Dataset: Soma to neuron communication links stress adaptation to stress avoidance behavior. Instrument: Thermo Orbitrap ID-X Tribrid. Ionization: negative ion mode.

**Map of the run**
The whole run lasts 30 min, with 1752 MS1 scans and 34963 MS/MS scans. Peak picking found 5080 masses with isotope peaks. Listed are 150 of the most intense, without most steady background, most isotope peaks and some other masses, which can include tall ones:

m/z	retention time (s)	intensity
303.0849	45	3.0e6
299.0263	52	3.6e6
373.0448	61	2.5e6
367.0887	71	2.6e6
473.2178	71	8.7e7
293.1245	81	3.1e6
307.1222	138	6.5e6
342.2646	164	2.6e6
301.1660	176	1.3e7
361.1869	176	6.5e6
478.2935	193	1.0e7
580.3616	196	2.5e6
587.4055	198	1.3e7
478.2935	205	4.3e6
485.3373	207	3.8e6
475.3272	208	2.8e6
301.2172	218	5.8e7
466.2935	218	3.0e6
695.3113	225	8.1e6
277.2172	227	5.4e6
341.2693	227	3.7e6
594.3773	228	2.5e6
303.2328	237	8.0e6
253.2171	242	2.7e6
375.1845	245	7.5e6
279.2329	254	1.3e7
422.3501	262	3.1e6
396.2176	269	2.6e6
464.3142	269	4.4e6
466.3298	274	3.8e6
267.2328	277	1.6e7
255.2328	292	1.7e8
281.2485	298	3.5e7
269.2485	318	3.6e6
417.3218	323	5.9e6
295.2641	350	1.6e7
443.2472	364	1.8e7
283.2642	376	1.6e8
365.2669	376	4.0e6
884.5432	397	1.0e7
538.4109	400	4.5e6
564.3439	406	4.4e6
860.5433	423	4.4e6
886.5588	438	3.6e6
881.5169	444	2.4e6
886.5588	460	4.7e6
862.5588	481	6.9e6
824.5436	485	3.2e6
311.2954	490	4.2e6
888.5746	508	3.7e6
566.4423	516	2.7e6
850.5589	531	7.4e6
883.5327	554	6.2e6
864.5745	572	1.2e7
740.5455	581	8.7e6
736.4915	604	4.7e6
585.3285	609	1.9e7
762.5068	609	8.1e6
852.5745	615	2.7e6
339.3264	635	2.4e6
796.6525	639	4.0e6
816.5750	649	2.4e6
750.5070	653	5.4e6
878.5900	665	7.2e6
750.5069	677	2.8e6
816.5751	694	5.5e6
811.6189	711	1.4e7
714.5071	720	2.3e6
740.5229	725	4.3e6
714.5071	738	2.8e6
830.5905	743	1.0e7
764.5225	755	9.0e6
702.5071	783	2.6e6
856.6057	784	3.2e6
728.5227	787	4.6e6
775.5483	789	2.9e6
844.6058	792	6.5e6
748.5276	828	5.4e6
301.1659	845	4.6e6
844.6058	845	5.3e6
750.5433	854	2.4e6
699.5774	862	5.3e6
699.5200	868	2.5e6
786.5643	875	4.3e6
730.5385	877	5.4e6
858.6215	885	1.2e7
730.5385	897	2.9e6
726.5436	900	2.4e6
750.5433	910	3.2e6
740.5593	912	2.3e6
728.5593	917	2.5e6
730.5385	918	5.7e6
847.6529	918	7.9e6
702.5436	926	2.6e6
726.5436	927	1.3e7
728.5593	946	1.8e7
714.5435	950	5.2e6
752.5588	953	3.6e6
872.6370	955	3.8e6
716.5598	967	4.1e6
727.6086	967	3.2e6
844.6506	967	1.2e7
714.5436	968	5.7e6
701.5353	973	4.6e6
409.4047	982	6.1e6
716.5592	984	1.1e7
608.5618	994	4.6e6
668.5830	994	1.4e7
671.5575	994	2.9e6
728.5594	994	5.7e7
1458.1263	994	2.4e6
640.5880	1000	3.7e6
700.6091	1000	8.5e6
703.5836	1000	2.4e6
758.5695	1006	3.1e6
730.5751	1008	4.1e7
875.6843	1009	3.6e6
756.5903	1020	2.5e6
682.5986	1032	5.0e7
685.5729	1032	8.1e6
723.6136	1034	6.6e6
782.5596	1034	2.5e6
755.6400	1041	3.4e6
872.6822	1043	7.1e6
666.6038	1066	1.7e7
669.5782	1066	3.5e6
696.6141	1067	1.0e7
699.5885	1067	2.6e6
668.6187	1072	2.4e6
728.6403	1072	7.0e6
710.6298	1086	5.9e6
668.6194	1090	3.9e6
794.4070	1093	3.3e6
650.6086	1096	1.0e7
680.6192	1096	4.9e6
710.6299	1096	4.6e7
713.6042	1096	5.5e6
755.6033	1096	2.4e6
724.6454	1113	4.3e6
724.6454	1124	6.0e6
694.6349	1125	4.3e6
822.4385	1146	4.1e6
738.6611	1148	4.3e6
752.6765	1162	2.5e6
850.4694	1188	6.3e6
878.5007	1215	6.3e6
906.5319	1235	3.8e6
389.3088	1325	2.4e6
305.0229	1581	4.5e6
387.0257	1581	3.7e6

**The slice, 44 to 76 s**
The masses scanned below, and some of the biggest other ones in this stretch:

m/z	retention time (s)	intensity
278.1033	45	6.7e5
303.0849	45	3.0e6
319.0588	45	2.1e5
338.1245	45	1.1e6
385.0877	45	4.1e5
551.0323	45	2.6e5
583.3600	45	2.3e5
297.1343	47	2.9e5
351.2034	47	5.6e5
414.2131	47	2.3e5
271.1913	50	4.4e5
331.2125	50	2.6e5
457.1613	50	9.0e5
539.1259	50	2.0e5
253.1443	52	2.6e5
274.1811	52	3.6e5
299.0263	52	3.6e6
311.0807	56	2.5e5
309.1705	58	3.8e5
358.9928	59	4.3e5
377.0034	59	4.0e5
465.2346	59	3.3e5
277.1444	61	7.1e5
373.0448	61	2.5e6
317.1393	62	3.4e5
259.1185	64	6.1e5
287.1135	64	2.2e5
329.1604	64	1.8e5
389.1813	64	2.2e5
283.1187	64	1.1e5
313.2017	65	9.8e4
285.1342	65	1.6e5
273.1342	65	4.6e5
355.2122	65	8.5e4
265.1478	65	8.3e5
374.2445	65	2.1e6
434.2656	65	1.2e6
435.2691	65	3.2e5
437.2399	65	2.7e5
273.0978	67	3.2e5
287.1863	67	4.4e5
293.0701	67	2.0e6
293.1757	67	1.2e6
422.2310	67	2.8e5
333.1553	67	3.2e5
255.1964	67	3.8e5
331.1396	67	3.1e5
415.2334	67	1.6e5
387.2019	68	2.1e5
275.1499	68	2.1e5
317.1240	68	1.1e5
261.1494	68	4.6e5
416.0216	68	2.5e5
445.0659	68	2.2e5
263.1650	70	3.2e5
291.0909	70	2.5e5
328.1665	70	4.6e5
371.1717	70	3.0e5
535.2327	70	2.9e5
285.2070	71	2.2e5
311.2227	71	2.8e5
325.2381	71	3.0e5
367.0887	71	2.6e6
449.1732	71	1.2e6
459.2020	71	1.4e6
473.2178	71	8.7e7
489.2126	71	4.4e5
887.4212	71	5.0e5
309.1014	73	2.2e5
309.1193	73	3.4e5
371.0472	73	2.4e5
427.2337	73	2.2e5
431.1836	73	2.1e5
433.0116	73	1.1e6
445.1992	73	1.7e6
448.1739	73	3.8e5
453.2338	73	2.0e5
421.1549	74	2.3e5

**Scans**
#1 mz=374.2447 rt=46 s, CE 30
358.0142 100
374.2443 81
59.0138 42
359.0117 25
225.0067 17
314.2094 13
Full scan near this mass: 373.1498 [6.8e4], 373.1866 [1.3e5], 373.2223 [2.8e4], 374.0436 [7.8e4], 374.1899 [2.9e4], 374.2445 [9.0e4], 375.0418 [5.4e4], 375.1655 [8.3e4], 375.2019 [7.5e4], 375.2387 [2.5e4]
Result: Probably not a sample metabolite as such: magnesium adduct ion, MgC17H38N2O3S-. The spectrum may be mixed.

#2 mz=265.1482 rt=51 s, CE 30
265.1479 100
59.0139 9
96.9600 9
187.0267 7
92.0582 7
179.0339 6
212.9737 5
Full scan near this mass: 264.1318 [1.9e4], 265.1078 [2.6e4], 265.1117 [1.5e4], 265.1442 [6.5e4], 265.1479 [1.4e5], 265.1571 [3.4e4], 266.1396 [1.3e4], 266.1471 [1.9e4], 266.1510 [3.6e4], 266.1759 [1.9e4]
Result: Composition C12H25O4S-; not identified further. This scan alone may not settle the call. The spectrum may be mixed.

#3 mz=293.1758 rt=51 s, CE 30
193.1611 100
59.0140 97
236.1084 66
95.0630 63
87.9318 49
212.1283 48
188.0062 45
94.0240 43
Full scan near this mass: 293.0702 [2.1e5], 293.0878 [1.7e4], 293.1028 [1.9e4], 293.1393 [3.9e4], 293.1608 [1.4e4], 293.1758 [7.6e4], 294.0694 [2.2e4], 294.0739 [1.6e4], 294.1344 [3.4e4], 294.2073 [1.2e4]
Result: Composition C17H25O4-; not identified further. This scan alone may not settle the call. The spectrum may be mixed.

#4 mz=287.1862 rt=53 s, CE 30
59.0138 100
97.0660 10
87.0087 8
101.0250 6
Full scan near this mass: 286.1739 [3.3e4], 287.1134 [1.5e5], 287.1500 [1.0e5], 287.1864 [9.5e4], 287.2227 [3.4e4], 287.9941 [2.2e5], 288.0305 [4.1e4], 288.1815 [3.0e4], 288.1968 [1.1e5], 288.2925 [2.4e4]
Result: Composition C15H27O5-; not identified further.
Peak formulas, by exact mass:
  59.0138 C2H3O2-
  87.0087 C3H3O3-
  97.0660 C6H9O-
  101.0250 C4H5O3-

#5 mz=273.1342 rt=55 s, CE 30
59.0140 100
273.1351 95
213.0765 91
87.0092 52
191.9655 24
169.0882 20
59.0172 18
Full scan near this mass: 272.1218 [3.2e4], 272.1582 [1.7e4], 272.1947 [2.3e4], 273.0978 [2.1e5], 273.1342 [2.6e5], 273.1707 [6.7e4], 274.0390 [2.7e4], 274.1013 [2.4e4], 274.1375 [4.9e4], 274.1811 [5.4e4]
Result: Composition C13H21O6-; not identified further.
Peak formulas, by exact mass:
  59.0140 C2H3O2-
  87.0092 C3H3O3-
  213.0765 C10H13O5-
  273.1351 C13H21O6- precursor

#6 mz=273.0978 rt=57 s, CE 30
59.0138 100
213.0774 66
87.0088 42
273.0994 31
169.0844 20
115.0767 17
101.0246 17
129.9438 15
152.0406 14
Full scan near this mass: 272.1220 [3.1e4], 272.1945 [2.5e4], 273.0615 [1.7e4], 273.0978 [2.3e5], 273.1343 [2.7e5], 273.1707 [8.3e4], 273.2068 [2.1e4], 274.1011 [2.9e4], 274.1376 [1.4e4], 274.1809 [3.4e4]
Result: Composition C12H17O7-; not identified further.
Peak formulas, by exact mass:
  59.0138 C2H3O2-
  87.0088 C3H3O3-
  101.0246 C4H5O3-
  115.0767 C6H11O2-
  213.0774 C10H13O5-
  273.0994 C12H17O7- precursor

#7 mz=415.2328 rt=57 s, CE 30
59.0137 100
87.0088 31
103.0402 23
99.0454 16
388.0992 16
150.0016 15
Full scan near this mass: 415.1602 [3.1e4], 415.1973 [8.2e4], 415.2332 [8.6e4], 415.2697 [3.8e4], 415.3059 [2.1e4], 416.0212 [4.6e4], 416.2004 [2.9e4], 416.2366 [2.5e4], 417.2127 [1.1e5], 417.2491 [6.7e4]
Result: Composition C21H35O8-; not identified further.
Peak formulas, by exact mass:
  59.0137 C2H3O2-
  87.0088 C3H3O3-
  99.0454 C5H7O2-
  103.0402 C4H7O3-

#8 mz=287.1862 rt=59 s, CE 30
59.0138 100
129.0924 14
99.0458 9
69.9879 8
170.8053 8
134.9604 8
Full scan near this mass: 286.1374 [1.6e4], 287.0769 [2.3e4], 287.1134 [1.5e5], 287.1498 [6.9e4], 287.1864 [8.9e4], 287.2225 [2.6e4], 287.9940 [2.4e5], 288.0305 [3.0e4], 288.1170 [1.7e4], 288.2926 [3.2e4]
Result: Composition C15H27O5-; not identified further.
Peak formulas, by exact mass:
  59.0138 C2H3O2-
  99.0458 C5H7O2-
  129.0924 C7H13O2-

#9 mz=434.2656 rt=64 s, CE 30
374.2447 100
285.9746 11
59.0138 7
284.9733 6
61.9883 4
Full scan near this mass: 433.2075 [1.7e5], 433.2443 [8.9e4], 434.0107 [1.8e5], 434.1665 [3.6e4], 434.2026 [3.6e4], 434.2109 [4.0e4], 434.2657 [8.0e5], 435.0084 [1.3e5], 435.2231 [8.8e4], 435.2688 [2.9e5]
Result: Likely formula C21H33N3O3 ([M+CH3COO]-, ion C23H36N3O5-). Class: Benzene and substituted derivatives.
Peak formulas, by exact mass:
  59.0138 C2H3O2-
  374.2447 C21H32N3O3-
Possible structures for C21H33N3O3 [M+CH3COO]- (probability):
  CC(C)(C)C(=O)Nc1cc(NC(=O)C(C)(C)C)cc(NC(=O)C(C)(C)C)c1, p=49%
  N-[3,5-bis(3-methylbutanoylamino)phenyl]-3-methylbutanamide, CC(C)CC(=O)Nc1cc(NC(=O)CC(C)C)cc(NC(=O)CC(C)C)c1, p=4%
  other, p=47%

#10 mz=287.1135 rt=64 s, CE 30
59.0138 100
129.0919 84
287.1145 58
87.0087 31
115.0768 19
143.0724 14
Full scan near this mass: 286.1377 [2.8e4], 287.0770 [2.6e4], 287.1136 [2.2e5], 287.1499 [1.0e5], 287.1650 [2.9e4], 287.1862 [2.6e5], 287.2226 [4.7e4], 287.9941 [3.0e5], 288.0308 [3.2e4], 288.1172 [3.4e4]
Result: Best ion formula, uncertain: C13H19O7-. This scan alone may not settle the call. The spectrum may be mixed.
Peak formulas, by exact mass:
  59.0138 C2H3O2-
  87.0087 C3H3O3-
  115.0768 C6H11O2-
  129.0919 C7H13O2-
  287.1145 C13H19O7- precursor

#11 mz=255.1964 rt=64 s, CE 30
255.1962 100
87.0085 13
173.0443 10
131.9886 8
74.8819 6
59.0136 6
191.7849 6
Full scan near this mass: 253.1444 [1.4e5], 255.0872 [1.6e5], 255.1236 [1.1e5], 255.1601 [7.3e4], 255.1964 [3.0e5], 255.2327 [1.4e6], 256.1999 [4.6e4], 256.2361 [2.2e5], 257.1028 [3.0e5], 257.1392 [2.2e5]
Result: Best ion formula, uncertain: C15H27O3-. The spectrum may be mixed.

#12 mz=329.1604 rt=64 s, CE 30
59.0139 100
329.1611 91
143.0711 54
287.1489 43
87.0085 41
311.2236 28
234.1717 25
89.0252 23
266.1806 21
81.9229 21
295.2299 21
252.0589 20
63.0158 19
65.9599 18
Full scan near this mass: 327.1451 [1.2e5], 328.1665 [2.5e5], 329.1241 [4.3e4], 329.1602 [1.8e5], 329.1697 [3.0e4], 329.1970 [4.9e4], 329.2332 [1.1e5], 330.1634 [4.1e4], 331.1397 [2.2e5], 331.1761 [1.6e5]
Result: Best ion formula, uncertain: C16H25O7-. This scan alone may not settle the call. The spectrum may be mixed.
Peak formulas, by exact mass:
  59.0139 C2H3O2-
  87.0085 C3H3O3-
  89.0252 C3H5O3-
  143.0711 C7H11O3-
  329.1611 C16H25O7- precursor

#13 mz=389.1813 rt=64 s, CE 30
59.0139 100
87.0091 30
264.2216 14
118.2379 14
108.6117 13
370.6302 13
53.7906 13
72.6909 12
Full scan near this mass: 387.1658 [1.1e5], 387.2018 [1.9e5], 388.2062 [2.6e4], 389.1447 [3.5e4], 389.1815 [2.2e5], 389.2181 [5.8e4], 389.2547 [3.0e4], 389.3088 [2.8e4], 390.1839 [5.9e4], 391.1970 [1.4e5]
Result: Best ion formula, uncertain: C18H29O9-.
Peak formulas, by exact mass:
  59.0139 C2H3O2-
  87.0091 C3H3O3-

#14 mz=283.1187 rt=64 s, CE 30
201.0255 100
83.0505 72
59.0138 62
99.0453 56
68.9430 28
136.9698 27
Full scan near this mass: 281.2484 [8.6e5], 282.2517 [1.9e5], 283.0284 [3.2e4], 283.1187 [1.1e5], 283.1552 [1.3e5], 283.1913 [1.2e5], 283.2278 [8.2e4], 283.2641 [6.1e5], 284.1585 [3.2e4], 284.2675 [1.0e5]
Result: Best ion formula, uncertain: C14H19O6-. This scan alone may not settle the call. The spectrum may be mixed.
Peak formulas, by exact mass:
  59.0138 C2H3O2-
  83.0505 C5H7O-
  99.0453 C5H7O2-

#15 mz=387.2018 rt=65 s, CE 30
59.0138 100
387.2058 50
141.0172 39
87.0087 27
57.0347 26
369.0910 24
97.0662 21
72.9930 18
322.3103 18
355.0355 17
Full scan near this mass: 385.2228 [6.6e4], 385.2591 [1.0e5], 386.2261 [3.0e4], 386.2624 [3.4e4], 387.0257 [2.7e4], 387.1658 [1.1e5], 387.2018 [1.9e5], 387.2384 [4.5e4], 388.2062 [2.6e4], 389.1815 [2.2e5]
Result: Not annotated.

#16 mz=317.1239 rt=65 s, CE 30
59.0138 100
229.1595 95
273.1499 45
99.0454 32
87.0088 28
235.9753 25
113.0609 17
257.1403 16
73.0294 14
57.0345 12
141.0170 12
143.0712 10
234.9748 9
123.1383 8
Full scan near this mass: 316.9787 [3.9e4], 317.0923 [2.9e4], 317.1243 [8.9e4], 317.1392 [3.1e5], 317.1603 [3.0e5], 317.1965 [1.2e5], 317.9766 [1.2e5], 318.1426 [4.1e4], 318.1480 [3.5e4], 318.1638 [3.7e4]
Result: Best ion formula, uncertain: C14H21O8-. This scan alone may not settle the call. The spectrum may be mixed.
Peak formulas, by exact mass:
  57.0345 C3H5O-
  59.0138 C2H3O2-
  73.0294 C3H5O2-
  87.0088 C3H3O3-
  99.0454 C5H7O2-
  113.0609 C6H9O2-
  143.0712 C7H11O3-

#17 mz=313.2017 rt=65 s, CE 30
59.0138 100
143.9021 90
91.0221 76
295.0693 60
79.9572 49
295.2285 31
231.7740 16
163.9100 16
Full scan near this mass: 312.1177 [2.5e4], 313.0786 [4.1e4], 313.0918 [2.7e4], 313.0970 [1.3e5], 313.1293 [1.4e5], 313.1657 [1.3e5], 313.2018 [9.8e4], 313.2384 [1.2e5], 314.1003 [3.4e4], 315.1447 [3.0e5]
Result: Best ion formula, uncertain: C17H29O5-. This scan alone may not settle the call. Much of the strong signal is not assigned to this ion. The spectrum may be mixed.

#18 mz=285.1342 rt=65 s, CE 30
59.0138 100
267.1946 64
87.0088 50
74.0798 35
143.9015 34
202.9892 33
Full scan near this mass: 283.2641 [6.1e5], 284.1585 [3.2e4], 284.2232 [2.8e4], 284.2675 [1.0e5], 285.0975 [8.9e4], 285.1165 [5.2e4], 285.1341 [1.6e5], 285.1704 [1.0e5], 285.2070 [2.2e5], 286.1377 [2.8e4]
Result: Composition C14H21O6-; not identified further. This scan alone may not settle the call. The spectrum may be mixed.

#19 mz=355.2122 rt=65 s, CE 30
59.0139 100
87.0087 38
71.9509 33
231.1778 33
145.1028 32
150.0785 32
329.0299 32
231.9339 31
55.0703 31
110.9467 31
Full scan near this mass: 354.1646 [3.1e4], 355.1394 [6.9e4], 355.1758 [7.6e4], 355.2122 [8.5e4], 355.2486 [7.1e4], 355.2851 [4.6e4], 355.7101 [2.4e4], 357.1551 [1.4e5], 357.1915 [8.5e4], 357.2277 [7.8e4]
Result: Best ion formula, uncertain: C19H31O6-. The spectrum may be mixed.

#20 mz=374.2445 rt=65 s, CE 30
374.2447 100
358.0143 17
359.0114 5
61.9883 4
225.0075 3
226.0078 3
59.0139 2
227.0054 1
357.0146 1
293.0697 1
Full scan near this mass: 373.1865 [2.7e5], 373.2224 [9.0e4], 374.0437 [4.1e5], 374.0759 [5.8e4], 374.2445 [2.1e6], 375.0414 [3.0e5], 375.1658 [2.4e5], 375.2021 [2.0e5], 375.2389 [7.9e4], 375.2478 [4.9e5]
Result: Appears at about the same time as scan 9, and together they fit one molecule, C21H33N3O3, as [M+CH3COO]- there and [M-H]- here. Without that clue: Probably not a sample metabolite as such: magnesium adduct ion, MgC17H38N2O3S-.

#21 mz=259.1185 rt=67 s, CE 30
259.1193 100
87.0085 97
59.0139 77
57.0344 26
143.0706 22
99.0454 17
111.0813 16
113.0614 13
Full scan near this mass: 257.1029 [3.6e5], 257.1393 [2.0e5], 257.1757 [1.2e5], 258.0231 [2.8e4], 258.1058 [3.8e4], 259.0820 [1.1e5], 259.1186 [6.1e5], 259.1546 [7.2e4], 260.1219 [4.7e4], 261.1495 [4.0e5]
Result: Composition C12H19O6-; not identified further.
Peak formulas, by exact mass:
  57.0344 C3H5O-
  59.0139 C2H3O2-
  87.0085 C3H3O3-
  99.0454 C5H7O2-
  111.0813 C7H11O-
  113.0614 C6H9O2-
  143.0706 C7H11O3-
  259.1193 C12H19O6- precursor

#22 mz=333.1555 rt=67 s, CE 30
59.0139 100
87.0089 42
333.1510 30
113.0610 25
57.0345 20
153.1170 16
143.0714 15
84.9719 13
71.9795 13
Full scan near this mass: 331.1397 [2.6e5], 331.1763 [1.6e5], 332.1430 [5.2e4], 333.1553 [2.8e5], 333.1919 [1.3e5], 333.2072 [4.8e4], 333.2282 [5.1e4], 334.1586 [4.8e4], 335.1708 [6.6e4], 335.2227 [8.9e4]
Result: Composition C15H25O8-; not identified further.
Peak formulas, by exact mass:
  57.0345 C3H5O-
  59.0139 C2H3O2-
  87.0089 C3H3O3-
  113.0610 C6H9O2-
  143.0714 C7H11O3-

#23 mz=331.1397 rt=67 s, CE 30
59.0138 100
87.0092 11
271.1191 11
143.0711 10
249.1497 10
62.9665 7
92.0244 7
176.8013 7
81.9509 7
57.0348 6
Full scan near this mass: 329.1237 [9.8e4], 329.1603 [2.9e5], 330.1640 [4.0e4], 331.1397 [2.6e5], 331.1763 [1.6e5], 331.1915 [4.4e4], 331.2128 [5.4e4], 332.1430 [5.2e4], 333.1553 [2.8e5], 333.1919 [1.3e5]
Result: Composition C15H23O8-; not identified further.
Peak formulas, by exact mass:
  57.0348 C3H5O-
  59.0138 C2H3O2-
  87.0092 C3H3O3-
  143.0711 C7H11O3-
  271.1191 C13H19O6-

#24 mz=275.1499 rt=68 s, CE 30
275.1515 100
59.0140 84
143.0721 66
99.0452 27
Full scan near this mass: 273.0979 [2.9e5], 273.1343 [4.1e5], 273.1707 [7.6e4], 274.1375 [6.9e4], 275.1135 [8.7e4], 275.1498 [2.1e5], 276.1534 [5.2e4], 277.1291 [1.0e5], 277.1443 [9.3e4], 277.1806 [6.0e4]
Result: Composition C13H23O6-; not identified further.
Peak formulas, by exact mass:
  59.0140 C2H3O2-
  99.0452 C5H7O2-
  143.0721 C7H11O3-
  275.1515 C13H23O6- precursor

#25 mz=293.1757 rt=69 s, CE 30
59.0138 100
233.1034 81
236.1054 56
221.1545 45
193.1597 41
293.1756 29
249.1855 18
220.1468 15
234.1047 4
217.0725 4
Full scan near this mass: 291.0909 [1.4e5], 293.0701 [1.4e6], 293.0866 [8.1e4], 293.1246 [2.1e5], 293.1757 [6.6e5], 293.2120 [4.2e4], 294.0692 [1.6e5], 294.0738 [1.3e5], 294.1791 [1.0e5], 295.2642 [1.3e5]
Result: Likely formula C17H26O4 ([M-H]-, ion C17H25O4-).
Peak formulas, by exact mass:
  59.0138 C2H3O2-
  193.1597 C13H21O-
  220.1468 C14H20O2-•
  221.1545 C14H21O2-
  236.1054 C13H16O4-•
  249.1855 C16H25O2-
  293.1756 C17H25O4- precursor
Possible structures for C17H26O4 [M-H]- (probability):
  CC(C)(C)C1=CC(O)(CCC(=O)O)C=C(C(C)(C)C)C1=O, p=24%
  (3,5-ditert-butyl-4-hydroxyphenyl) 3-hydroxypropanoate, CC(C)(C)c1cc(OC(=O)CCO)cc(C(C)(C)C)c1O, p=4%
  CCOC(=O)C1=CC(O)(C(C)(C)C)C(=O)C(C(C)(C)C)=C1, p=3%
  other, p=69%

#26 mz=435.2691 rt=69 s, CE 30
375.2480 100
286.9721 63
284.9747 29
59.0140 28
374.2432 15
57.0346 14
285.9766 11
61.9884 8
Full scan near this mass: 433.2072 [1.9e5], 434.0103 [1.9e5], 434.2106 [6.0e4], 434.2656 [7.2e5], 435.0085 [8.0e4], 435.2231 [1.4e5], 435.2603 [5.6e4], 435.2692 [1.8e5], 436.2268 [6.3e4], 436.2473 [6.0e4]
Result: Best ion formula, uncertain: C23H36N3O5-. What was isolated is the M+1 isotope of that ion. The spectrum may be mixed.

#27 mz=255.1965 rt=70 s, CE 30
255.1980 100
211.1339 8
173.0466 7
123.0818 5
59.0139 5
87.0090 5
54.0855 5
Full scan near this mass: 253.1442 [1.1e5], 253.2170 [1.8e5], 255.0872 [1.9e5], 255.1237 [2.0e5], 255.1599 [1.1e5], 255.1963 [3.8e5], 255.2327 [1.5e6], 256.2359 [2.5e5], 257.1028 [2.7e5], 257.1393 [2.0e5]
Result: Best ion formula, uncertain: C15H27O3-. The spectrum may be mixed.
Peak formulas, by exact mass:
  59.0139 C2H3O2-
  87.0090 C3H3O3-
  123.0818 C8H11O-
  211.1339 C12H19O3-
  255.1980 C15H27O3- precursor

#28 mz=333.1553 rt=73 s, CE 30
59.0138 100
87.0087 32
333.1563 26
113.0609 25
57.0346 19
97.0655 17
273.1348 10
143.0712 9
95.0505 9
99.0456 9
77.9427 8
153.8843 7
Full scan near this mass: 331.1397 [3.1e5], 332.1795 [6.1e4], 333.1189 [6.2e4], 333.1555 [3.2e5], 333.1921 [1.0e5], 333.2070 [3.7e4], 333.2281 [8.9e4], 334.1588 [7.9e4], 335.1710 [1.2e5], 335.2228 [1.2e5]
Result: Composition C15H25O8-; not identified further.
Peak formulas, by exact mass:
  57.0346 C3H5O-
  59.0138 C2H3O2-
  87.0087 C3H3O3-
  95.0505 C6H7O-
  97.0655 C6H9O-
  99.0456 C5H7O2-
  113.0609 C6H9O2-
  143.0712 C7H11O3-
  273.1348 C13H21O6-
  333.1563 C15H25O8- precursor

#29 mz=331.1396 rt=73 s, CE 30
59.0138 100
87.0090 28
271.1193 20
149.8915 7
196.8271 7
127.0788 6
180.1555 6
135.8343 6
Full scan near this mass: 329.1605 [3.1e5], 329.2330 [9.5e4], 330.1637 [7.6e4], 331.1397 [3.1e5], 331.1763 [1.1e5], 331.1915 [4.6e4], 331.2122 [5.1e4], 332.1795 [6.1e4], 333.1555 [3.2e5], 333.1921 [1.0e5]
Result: Composition C15H23O8-; not identified further.
Peak formulas, by exact mass:
  59.0138 C2H3O2-
  87.0090 C3H3O3-
  271.1193 C13H19O6-

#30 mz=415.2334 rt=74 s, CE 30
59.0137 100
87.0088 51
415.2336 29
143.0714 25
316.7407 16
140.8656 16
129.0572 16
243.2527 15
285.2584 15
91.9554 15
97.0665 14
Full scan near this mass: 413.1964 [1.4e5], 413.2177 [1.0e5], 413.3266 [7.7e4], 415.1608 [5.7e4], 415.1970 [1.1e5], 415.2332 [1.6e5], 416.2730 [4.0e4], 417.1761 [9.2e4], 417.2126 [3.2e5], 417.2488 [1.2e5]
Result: Composition C21H35O8-; not identified further.
Peak formulas, by exact mass:
  59.0137 C2H3O2-
  87.0088 C3H3O3-
  97.0665 C6H9O-
  143.0714 C7H11O3-
  415.2336 C21H35O8- precursor

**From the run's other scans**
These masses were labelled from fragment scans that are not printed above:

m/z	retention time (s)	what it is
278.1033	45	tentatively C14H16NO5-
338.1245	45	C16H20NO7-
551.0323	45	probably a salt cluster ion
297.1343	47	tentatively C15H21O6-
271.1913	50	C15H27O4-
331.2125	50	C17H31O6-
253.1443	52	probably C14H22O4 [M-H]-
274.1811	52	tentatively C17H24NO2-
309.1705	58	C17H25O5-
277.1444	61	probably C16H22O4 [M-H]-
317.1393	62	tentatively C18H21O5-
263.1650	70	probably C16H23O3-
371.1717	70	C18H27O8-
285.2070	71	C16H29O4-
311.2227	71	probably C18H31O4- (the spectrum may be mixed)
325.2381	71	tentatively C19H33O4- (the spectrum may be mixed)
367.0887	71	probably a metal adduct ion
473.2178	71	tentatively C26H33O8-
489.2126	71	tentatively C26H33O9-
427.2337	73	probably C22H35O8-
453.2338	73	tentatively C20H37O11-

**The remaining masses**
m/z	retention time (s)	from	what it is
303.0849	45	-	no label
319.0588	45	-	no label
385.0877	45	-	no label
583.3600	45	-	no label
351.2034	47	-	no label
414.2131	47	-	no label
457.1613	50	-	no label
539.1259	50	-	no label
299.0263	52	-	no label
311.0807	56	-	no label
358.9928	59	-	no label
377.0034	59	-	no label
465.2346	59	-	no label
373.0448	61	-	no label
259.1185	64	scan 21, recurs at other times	C12H19O6- (perhaps background, or a peak's tail)
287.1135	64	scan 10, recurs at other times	tentatively C13H19O7- (the spectrum may be mixed) (perhaps background, or a peak's tail)
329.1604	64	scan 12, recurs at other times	tentatively C16H25O7- (the spectrum may be mixed) (perhaps background, or a peak's tail)
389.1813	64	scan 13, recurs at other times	tentatively C18H29O9- (perhaps background, or a peak's tail)
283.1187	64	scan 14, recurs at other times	tentatively C14H19O6- (the spectrum may be mixed) (perhaps background, or a peak's tail)
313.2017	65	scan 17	tentatively C17H29O5- (the spectrum may be mixed)
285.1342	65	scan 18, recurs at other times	probably C14H21O6- (the spectrum may be mixed) (perhaps background, or a peak's tail)
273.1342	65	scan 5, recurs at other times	C13H21O6- (perhaps background, or a peak's tail)
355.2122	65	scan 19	tentatively C19H31O6- (the spectrum may be mixed)
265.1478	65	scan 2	probably C12H25O4S- (the spectrum may be mixed)
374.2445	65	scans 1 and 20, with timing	probably [M-H]- of the molecule that gives 434.2656 (C21H33N3O3)
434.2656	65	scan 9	probably C21H33N3O3 [M+CH3COO]-
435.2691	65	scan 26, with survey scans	probably an isotope peak of 434.2656
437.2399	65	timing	probably [M+NO3]- of the molecule that gives 434.2656 (C21H33N3O3)
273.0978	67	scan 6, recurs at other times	C12H17O7- (perhaps background, or a peak's tail)
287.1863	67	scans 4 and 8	C15H27O5-
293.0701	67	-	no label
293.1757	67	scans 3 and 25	probably C17H26O4 [M-H]-
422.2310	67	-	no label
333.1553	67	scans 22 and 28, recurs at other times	C15H25O8- (perhaps background, or a peak's tail)
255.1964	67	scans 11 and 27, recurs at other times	tentatively C15H27O3- (the spectrum may be mixed) (perhaps background, or a peak's tail)
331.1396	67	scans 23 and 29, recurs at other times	C15H23O8- (perhaps background, or a peak's tail)
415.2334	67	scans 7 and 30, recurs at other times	C21H35O8- (perhaps background, or a peak's tail)
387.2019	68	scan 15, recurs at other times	no label (perhaps background, or a peak's tail)
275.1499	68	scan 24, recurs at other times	C13H23O6- (perhaps background, or a peak's tail)
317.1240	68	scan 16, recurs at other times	tentatively C14H21O8- (the spectrum may be mixed) (perhaps background, or a peak's tail)
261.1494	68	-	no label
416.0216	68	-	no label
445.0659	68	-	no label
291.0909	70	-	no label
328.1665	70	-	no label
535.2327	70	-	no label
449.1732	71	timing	probably [M+Cl]- of the molecule that gives 473.2178 (tentatively C24H30O6)
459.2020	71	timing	probably [M+HCOO]- of the molecule that gives 473.2178 (tentatively C24H30O6)
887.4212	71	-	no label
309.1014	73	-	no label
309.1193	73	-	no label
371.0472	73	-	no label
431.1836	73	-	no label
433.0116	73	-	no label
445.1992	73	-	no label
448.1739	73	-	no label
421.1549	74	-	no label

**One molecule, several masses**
- At 65 s, 3 masses probably come from one molecule, C21H33N3O3: 434.2656 [M+CH3COO]-, 374.2445 [M-H]- and 437.2399 [M+NO3]-.
- At 71 s, 3 masses probably come from one molecule, C24H30O6: 473.2178 [M+CH3COO]-, 459.2020 [M+HCOO]- and 449.1732 [M+Cl]-.